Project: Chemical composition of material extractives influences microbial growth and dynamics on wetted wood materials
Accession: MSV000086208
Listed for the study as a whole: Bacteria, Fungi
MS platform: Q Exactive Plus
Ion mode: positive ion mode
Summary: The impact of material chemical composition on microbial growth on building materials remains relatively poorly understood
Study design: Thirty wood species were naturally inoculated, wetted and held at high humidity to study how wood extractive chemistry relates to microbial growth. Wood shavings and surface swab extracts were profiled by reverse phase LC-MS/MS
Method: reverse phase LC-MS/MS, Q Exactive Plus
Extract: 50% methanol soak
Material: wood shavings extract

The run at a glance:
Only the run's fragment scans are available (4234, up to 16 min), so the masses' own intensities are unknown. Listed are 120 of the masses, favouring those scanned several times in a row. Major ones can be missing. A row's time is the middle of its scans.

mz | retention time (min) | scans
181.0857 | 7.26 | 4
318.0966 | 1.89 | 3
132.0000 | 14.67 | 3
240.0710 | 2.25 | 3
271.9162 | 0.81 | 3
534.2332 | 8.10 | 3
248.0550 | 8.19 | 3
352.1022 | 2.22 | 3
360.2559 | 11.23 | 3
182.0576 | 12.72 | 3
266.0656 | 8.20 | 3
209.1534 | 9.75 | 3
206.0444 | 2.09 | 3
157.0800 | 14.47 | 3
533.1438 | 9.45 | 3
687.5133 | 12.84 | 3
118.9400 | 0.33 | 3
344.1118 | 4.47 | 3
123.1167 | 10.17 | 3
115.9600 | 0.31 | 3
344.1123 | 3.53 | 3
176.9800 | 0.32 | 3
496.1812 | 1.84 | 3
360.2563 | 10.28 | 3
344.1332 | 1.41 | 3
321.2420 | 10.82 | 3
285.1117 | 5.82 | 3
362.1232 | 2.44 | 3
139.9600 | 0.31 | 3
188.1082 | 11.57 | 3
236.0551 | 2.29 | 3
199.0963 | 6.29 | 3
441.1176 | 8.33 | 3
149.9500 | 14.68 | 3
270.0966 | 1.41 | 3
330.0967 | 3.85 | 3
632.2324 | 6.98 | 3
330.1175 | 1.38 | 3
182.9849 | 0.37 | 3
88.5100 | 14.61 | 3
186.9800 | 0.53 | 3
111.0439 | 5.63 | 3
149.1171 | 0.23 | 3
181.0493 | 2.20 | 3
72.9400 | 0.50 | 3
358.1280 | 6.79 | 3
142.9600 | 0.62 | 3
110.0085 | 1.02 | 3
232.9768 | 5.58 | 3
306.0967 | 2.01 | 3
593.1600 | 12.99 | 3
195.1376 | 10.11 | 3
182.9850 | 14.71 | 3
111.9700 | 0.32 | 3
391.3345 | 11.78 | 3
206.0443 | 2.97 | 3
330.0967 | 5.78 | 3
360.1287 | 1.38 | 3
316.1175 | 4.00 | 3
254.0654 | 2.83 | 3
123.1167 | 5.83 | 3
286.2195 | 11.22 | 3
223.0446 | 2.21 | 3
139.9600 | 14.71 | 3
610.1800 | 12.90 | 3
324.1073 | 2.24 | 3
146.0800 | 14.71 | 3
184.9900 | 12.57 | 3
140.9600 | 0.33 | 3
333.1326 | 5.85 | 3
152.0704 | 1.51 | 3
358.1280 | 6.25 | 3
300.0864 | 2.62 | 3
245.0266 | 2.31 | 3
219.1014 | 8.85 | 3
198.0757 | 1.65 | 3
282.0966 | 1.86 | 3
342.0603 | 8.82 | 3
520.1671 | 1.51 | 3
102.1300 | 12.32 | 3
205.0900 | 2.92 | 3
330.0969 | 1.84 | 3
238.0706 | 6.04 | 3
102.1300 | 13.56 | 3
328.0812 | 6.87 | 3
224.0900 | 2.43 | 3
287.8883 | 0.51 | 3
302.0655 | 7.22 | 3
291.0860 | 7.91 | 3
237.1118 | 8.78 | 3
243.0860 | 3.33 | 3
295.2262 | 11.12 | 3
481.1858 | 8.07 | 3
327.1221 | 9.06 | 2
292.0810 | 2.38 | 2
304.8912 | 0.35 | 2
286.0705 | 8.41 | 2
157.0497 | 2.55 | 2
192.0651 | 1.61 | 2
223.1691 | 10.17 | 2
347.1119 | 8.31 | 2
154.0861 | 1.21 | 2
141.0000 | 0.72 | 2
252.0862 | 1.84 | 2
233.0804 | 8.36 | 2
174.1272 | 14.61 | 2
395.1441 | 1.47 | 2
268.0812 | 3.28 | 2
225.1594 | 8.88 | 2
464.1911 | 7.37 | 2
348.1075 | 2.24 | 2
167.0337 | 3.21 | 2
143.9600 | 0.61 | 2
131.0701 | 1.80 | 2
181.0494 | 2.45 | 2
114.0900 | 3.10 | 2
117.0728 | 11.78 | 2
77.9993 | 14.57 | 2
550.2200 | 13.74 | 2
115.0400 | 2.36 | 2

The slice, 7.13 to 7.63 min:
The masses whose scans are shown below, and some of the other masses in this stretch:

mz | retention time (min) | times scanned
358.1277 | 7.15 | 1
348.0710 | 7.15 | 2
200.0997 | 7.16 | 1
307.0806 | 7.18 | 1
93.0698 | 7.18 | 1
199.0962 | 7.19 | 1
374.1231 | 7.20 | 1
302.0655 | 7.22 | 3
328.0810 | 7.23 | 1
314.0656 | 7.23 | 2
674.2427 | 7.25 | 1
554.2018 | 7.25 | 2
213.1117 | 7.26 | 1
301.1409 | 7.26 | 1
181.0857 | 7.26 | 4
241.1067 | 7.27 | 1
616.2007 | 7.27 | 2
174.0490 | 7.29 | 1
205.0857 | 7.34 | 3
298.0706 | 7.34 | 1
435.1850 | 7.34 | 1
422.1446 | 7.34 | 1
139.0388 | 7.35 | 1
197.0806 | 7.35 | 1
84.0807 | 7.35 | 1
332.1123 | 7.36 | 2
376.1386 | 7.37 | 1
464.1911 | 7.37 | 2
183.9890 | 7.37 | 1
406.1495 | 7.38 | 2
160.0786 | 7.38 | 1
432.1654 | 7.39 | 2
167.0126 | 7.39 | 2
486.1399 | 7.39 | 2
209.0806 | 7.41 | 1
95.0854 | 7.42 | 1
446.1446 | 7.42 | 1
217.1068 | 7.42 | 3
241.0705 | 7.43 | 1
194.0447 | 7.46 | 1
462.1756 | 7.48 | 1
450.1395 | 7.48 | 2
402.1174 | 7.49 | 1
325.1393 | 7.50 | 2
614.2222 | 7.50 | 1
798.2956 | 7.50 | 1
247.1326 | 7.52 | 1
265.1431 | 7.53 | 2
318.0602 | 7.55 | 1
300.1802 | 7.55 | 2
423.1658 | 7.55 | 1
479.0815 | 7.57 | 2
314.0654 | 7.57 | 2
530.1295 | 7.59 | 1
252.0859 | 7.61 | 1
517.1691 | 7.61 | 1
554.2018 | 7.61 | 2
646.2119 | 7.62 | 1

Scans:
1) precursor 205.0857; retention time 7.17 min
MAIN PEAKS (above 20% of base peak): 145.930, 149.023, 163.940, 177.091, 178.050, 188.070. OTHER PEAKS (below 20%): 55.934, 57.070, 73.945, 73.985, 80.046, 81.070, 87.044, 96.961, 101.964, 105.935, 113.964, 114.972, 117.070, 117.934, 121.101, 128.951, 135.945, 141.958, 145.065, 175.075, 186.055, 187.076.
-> Tentative composition C12H13O3+.

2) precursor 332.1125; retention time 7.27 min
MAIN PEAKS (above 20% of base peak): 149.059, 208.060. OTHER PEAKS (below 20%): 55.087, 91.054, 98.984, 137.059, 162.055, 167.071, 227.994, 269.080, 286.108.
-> C17H18NO6+; most likely C17H17NO6 as [M+H]+. No structure assigned.
Peak formulas, by exact mass: 286.108 C16H16NO4+ loss of CH2O2; 269.080 C16H13O4+ loss of CH5NO2; 208.060 C10H10NO4+; 167.071 C9H11O3+; 162.055 C9H8NO2+; 149.059 C9H9O2+; 137.059 C8H9O2+; 91.054 C7H7+

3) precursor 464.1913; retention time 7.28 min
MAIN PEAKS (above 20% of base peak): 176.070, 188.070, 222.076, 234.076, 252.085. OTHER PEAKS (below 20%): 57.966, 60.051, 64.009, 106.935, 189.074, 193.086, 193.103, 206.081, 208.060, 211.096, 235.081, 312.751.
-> Ranked ion formulas (unconfirmed): C23H30NO9+, score 0.78. Top candidate: [M+NH4]+ of C23H26O9. If C23H30NO9+: fragments: 252.085 C12H14NO5+, 234.076 C12H12NO4+, 222.076 C11H12NO4+, 211.096 C11H15O4+, 208.060 C10H10NO4+, 206.081 C11H12NO3+, 193.086 C11H13O3+, 188.070 C11H10NO2+, 176.070 C10H10NO2+. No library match.

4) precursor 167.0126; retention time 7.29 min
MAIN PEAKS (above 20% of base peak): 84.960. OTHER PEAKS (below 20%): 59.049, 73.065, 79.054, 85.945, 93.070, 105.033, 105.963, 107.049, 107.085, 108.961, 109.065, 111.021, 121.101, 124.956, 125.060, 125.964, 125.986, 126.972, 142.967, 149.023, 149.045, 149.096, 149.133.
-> Small ions: 59.049 C3H7O+. No formula scored well. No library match.

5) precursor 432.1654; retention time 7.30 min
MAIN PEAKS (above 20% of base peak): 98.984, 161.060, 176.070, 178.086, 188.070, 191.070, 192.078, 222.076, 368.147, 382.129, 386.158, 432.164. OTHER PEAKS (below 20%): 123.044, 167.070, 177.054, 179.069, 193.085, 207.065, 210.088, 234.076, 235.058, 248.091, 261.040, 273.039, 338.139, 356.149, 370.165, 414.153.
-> C22H26NO8+; most likely C22H25NO8 as [M+H]+. No structure assigned.
Peak formulas, by exact mass: 432.164 C22H26NO8+ (precursor); 414.153 C22H24NO7+ loss of H2O; 386.158 C21H24NO6+ loss of CH2O2; 382.129 C21H20NO6+; 370.165 C21H24NO5+ loss of CH2O3; 368.147 C21H22NO5+ loss of CH2O2 + H2O; 356.149 C20H22NO5+ loss of C2H4O3; 338.139 C20H20NO4+ loss of C2H6O4; 273.039 C14H9O6+; 261.040 C13H9O6+; 248.091 C13H14NO4+; 234.076 C12H12NO4+; 222.076 C11H12NO4+; 207.065 C11H11O4+; 193.085 C11H13O3+; 192.078 C11H12O3+•; 191.070 C11H11O3+; 188.070 C11H10NO2+; 179.069 C10H11O3+; 178.086 C10H12NO2+; 177.054 C10H9O3+; 176.070 C10H10NO2+; 167.070 C9H11O3+; 161.060 C10H9O2+; 123.044 C7H7O2+

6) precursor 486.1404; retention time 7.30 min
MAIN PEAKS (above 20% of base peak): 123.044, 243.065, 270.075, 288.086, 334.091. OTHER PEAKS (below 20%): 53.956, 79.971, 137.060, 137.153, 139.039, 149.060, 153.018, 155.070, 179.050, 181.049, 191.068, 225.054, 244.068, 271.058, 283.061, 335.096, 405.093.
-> C24H24NO10+; most likely C24H23NO10 as [M+H]+. No structure assigned.
Peak formulas, by exact mass: 334.091 C16H16NO7+; 288.086 C15H14NO5+; 283.061 C16H11O5+; 270.075 C15H12NO4+; 243.065 C14H11O4+; 181.049 C9H9O4+; 155.070 C8H11O3+; 153.018 C7H5O4+; 139.039 C7H7O3+; 137.060 C8H9O2+; 123.044 C7H7O2+

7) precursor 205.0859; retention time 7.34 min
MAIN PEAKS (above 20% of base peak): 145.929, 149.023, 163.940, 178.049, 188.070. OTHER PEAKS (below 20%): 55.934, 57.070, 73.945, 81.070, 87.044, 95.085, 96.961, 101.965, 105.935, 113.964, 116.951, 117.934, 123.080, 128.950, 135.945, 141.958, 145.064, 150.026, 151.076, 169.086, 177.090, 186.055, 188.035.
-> Ion formula C12H13O3+; adduct and structure open. Possibly formed in the source.

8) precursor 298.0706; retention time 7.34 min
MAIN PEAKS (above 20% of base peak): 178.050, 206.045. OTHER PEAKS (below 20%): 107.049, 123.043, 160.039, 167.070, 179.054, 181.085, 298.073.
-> C16H12NO5+; most likely C16H11NO5 as [M+H]+. No structure assigned.
Structure candidates for C16H11NO5 [M+H]+, most likely first: 43% O=C(c1ccc(O)c(O)c1)c1nccc2cc(O)c(O)cc12; 19% N#CC(=Cc1ccc(O)c(O)c1)C(=O)c1ccc(O)c(O)c1; 38% none of these
Peak formulas, by exact mass: 298.073 C16H12NO5+ (precursor); 206.045 C10H8NO4+ loss of C6H4O; 178.050 C9H8NO3+; 160.039 C9H6NO2+; 123.043 C7H7O2+; 107.049 C7H7O+

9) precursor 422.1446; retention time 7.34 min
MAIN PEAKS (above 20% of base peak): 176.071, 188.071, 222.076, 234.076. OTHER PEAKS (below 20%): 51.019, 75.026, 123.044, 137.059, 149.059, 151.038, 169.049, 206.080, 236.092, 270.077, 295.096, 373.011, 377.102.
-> Ranked ion formulas (unconfirmed): C20H24NO9+, score 0.88. Top candidate: [M+NH4]+ of C20H20O9. If C20H24NO9+: peaks explained: 295.096 C18H15O4+, 270.077 C15H12NO4+, 236.092 C12H14NO4+, 234.076 C12H12NO4+, 222.076 C11H12NO4+, 206.080 C11H12NO3+, 188.071 C11H10NO2+, 176.071 C10H10NO2+, 169.049 C8H9O4+, 151.038 C8H7O3+, 149.059 C9H9O2+, 137.059 C8H9O2+, 123.044 C7H7O2+. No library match.

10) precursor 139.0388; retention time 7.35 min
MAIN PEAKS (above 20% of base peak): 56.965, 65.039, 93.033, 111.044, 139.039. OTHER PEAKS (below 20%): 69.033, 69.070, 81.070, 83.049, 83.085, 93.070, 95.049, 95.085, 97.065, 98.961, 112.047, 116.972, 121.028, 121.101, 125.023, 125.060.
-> [M+H]+ of C7H6O3; best candidate, uncertain: 3,4-Dihydroxybenzaldehyde, O=Cc1ccc(O)c(O)c1.
Structure candidates for C7H6O3 [M+H]+, most likely first: 60% 3,4-Dihydroxybenzaldehyde, O=Cc1ccc(O)c(O)c1; 6% 2,3-Dihydroxybenzaldehyde, O=Cc1cccc(O)c1O; 4% 2,5-Dihydroxybenzaldehyde, O=Cc1cc(O)ccc1O; 30% none of these
Peak formulas, by exact mass: 139.039 C7H7O3+ (precursor); 125.023 C6H5O3+ loss of CH2; 121.028 C7H5O2+ loss of H2O; 111.044 C6H7O2+ loss of CO; 95.049 C6H7O+ loss of CO2; 93.033 C6H5O+ loss of CH2O2; 83.049 C5H7O+ loss of C2O2; 65.039 C5H5+ loss of C2H2O3

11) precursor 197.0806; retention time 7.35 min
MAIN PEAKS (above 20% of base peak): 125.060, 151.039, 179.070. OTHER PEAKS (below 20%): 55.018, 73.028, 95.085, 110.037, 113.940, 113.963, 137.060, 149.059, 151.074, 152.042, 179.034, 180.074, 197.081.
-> [M+H]+ of C10H12O4; best candidate, uncertain: beta-Hydroxypropiovanillone, COc1cc(C(=O)CCO)ccc1O. Class: Organooxygen compounds.
Structure candidates for C10H12O4 [M+H]+, most likely first: 57% beta-Hydroxypropiovanillone, COc1cc(C(=O)CCO)ccc1O; 3% 3-hydroxy-1-(3-hydroxy-4-methoxyphenyl)propan-1-one, COc1ccc(C(=O)CCO)cc1O; 40% none of these
Peak formulas, by exact mass: 197.081 C10H13O4+ (precursor); 179.070 C10H11O3+ loss of H2O; 151.074 C9H11O2+ loss of CH2O2; 151.039 C8H7O3+ loss of C2H6O; 137.060 C8H9O2+ loss of C2H4O2; 125.060 C7H9O2+ loss of C3H4O2; 73.028 C3H5O2+

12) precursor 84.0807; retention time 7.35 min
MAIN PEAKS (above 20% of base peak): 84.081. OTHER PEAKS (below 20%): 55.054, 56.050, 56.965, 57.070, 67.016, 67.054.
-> Ion formula C5H10N+; adduct and structure open.
Peak formulas, by exact mass: 84.081 C5H10N+ (precursor); 67.054 C5H7+ loss of NH3; 57.070 C4H9+ loss of HCN; 56.050 C3H6N+ loss of C2H4; 55.054 C4H7+ loss of CH3N

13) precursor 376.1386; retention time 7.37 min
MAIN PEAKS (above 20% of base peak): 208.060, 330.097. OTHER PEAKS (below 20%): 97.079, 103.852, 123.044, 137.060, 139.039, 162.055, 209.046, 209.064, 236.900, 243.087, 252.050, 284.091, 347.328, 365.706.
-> Ion formula C19H22NO7+; adduct and structure open.
Peak formulas, by exact mass: 330.097 C17H16NO6+ loss of C2H6O; 243.087 C11H15O6+; 208.060 C10H10NO4+; 162.055 C9H8NO2+; 137.060 C8H9O2+; 123.044 C7H7O2+

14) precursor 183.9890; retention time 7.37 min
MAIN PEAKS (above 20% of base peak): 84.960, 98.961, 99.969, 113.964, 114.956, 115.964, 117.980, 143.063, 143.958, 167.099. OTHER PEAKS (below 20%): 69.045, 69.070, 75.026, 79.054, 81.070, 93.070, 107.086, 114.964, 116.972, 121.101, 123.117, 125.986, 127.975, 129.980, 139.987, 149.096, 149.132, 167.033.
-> No formula scored well. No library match.

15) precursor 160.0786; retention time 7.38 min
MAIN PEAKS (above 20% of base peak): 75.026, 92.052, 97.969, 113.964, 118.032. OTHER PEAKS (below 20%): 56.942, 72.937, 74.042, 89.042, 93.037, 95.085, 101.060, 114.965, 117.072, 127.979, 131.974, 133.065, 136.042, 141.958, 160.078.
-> Mass differences fit C3H6 to 118.032. Small ions: 95.085 C7H11+. No formula scored well. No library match.

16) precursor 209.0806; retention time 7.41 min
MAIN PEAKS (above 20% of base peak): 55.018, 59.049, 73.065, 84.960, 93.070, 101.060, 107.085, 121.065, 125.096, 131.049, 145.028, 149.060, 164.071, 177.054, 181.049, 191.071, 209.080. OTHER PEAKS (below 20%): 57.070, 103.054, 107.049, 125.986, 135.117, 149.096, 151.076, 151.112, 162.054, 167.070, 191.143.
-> Ion formula C11H13O4+; adduct and structure open.
Peak formulas, by exact mass: 209.080 C11H13O4+ (precursor); 191.071 C11H11O3+ loss of H2O; 181.049 C9H9O4+ loss of C2H4; 177.054 C10H9O3+ loss of CH4O; 167.070 C9H11O3+ loss of C2H2O; 151.076 C9H11O2+ loss of C2H2O2; 149.060 C9H9O2+ loss of C2H4O2; 145.028 C9H5O2+; 131.049 C9H7O+ loss of C2H6O3; 125.096 C8H13O+ loss of C3O3; 121.065 C8H9O+ loss of C3H4O3; 107.085 C8H11+; 107.049 C7H7O+; 103.054 C8H7+; 101.060 C5H9O2+; 93.070 C7H9+; 73.065 C4H9O+; 59.049 C3H7O+; 57.070 C4H9+; 55.018 C3H3O+

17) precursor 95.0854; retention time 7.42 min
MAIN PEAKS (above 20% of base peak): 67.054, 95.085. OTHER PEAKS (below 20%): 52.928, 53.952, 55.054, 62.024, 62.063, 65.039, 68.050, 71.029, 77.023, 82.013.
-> Ion formula C7H11+; adduct and structure open.
Peak formulas, by exact mass: 95.085 C7H11+ (precursor); 67.054 C5H7+ loss of C2H4; 65.039 C5H5+ loss of C2H6; 55.054 C4H7+ loss of C3H4

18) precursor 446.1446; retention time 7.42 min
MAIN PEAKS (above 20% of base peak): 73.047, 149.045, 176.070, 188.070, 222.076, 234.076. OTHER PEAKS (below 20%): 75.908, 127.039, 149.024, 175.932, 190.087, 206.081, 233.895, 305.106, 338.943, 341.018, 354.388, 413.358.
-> Tentative composition C22H24NO9+.
Peak formulas, by exact mass: 234.076 C12H12NO4+; 222.076 C11H12NO4+; 206.081 C11H12NO3+; 188.070 C11H10NO2+; 176.070 C10H10NO2+; 149.045 C5H9O5+; 149.024 C8H5O3+; 127.039 C6H7O3+

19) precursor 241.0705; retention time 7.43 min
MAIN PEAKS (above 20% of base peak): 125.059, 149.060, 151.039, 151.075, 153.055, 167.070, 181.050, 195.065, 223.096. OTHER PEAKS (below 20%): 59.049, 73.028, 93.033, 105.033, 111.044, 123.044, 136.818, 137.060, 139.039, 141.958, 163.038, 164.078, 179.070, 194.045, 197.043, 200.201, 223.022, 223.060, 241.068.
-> C11H13O6+; most likely C11H12O6 as [M+H]+. No structure assigned.
Peak formulas, by exact mass: 241.068 C11H13O6+ (precursor); 223.060 C11H11O5+ loss of H2O; 195.065 C10H11O4+ loss of CH2O2; 181.050 C9H9O4+ loss of C2H4O2; 179.070 C10H11O3+ loss of CH2O3; 167.070 C9H11O3+ loss of C2H2O3; 163.038 C9H7O3+ loss of C2H6O3; 153.055 C8H9O3+ loss of C3H4O3; 151.075 C9H11O2+ loss of C2H2O4; 151.039 C8H7O3+ loss of C3H6O3; 149.060 C9H9O2+ loss of C2H4O4; 139.039 C7H7O3+; 137.060 C8H9O2+; 125.059 C7H9O2+; 123.044 C7H7O2+; 111.044 C6H7O2+; 105.033 C7H5O+; 93.033 C6H5O+; 73.028 C3H5O2+; 59.049 C3H7O+

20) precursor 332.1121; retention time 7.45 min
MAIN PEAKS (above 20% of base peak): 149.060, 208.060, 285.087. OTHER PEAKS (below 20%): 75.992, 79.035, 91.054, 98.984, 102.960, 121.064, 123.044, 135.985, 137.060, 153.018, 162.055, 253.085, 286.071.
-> C17H18NO6+; most likely C17H17NO6 as [M+H]+. No structure assigned.
Peak formulas, by exact mass: 286.071 C15H12NO5+ loss of C2H6O; 253.085 C16H13O3+ loss of CH5NO3; 208.060 C10H10NO4+; 162.055 C9H8NO2+; 153.018 C7H5O4+; 149.060 C9H9O2+; 137.060 C8H9O2+; 123.044 C7H7O2+; 121.064 C8H9O+; 91.054 C7H7+

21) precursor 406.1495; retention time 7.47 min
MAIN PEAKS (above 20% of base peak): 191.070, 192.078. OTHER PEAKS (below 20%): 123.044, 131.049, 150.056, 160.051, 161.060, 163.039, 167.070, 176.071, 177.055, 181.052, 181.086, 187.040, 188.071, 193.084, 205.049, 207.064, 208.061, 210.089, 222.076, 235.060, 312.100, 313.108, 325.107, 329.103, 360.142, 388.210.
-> Ion formula C20H24NO8+; adduct and structure open. Class: Benzodioxanes.
Peak formulas, by exact mass: 360.142 C19H22NO6+ loss of CH2O2; 329.103 C18H17O6+ loss of C2H7NO2; 208.061 C10H10NO4+; 205.049 C11H9O4+; 192.078 C11H12O3+•; 191.070 C11H11O3+; 177.055 C10H9O3+; 176.071 C10H10NO2+; 167.070 C9H11O3+; 163.039 C9H7O3+; 161.060 C10H9O2+; 123.044 C7H7O2+

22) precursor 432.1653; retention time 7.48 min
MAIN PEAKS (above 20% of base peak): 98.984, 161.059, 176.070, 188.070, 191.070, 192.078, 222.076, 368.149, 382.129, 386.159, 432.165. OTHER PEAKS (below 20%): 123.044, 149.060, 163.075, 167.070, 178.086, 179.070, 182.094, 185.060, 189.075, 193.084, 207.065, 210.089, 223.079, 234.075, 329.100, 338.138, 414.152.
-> C22H26NO8+; most likely C22H25NO8 as [M+H]+. No structure assigned.
Peak formulas, by exact mass: 432.165 C22H26NO8+ (precursor); 414.152 C22H24NO7+ loss of H2O; 386.159 C21H24NO6+ loss of CH2O2; 382.129 C21H20NO6+; 368.149 C21H22NO5+ loss of CH2O2 + H2O; 338.138 C20H20NO4+ loss of C2H6O4; 329.100 C18H17O6+; 234.075 C12H12NO4+; 222.076 C11H12NO4+; 210.089 C11H14O4+•; 207.065 C11H11O4+; 192.078 C11H12O3+•; 191.070 C11H11O3+; 189.075 C8H13O5+; 188.070 C11H10NO2+; 185.060 C12H9O2+; 179.070 C10H11O3+; 178.086 C10H12NO2+; 176.070 C10H10NO2+; 167.070 C9H11O3+; 163.075 C10H11O2+; 161.059 C10H9O2+; 149.060 C9H9O2+; 123.044 C7H7O2+

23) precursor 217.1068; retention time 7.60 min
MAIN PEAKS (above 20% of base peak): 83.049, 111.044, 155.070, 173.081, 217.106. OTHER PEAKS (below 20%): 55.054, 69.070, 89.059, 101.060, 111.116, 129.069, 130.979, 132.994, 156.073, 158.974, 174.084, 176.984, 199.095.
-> Ion formula C10H17O5+; adduct and structure open.
Peak formulas, by exact mass: 217.106 C10H17O5+ (precursor); 199.095 C10H15O4+ loss of H2O; 173.081 C8H13O4+ loss of C2H4O; 155.070 C8H11O3+ loss of C2H6O2; 111.116 C8H15+; 111.044 C6H7O2+; 101.060 C5H9O2+; 89.059 C4H9O2+; 83.049 C5H7O+; 69.070 C5H9+; 55.054 C4H7+

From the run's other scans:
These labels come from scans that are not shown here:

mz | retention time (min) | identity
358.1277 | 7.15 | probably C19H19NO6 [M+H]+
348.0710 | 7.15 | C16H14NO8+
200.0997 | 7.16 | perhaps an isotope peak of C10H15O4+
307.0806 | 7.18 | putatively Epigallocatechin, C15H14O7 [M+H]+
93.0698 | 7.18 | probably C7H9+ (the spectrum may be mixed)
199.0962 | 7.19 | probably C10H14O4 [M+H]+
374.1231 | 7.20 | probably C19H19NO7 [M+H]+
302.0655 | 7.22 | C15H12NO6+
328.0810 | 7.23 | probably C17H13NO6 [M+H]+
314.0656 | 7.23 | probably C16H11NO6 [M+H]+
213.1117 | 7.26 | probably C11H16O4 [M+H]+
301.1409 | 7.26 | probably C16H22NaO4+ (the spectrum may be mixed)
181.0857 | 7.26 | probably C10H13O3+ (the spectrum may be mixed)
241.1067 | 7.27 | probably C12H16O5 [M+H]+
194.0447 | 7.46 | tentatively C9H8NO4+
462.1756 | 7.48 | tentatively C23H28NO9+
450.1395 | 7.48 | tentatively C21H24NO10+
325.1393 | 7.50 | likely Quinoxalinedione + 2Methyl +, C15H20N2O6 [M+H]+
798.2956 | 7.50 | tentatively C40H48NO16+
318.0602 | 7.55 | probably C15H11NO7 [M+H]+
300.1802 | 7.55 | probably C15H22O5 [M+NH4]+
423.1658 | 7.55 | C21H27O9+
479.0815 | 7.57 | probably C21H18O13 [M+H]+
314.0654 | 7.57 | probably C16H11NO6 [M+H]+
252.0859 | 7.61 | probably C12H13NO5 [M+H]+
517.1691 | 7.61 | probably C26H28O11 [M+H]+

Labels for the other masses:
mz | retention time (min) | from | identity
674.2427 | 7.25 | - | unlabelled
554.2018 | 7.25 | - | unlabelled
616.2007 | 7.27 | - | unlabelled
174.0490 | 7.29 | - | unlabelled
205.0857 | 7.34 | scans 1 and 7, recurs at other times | tentatively C12H13O3+ (perhaps background, or a peak's tail)
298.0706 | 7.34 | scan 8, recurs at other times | probably C16H11NO5 [M+H]+ (perhaps background, or a peak's tail)
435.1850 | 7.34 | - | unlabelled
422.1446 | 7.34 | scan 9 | unlabelled
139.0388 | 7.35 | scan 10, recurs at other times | tentatively 3,4-Dihydroxybenzaldehyde, C7H6O3 [M+H]+ (perhaps background, or a peak's tail)
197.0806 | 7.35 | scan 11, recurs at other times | tentatively beta-Hydroxypropiovanillone, C10H12O4 [M+H]+ (perhaps background, or a peak's tail)
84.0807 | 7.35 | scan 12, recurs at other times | C5H10N+ (perhaps background, or a peak's tail)
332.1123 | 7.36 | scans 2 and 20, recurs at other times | probably C17H17NO6 [M+H]+ (perhaps background, or a peak's tail)
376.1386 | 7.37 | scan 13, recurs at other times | C19H22NO7+ (perhaps background, or a peak's tail)
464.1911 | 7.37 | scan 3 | unlabelled
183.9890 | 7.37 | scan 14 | unlabelled
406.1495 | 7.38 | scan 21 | C20H24NO8+
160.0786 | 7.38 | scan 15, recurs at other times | unlabelled (perhaps background, or a peak's tail)
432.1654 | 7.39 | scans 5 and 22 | probably C22H25NO8 [M+H]+
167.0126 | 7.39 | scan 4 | unlabelled
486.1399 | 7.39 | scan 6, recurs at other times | probably C24H23NO10 [M+H]+ (perhaps background, or a peak's tail)
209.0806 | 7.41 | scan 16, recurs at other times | C11H13O4+ (perhaps background, or a peak's tail)
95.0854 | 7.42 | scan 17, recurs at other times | C7H11+ (perhaps background, or a peak's tail)
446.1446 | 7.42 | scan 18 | tentatively C22H24NO9+
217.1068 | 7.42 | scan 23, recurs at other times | C10H17O5+ (perhaps background, or a peak's tail)
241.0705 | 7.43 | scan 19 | probably C11H12O6 [M+H]+
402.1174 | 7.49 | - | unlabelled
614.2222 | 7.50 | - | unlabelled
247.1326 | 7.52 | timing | probably [M+H-2H2O]+ of the molecule that gives 300.1802 (C15H22O5)
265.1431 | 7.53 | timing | probably [M+H-H2O]+ of the molecule that gives 300.1802 (C15H22O5)
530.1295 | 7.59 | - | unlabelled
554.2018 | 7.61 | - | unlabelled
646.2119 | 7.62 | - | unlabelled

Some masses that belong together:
- At 7.55 min, 3 masses probably come from one molecule, C15H22O5: 300.1802 [M+NH4]+, 265.1431 [M+H-H2O]+ and 247.1326 [M+H-2H2O]+.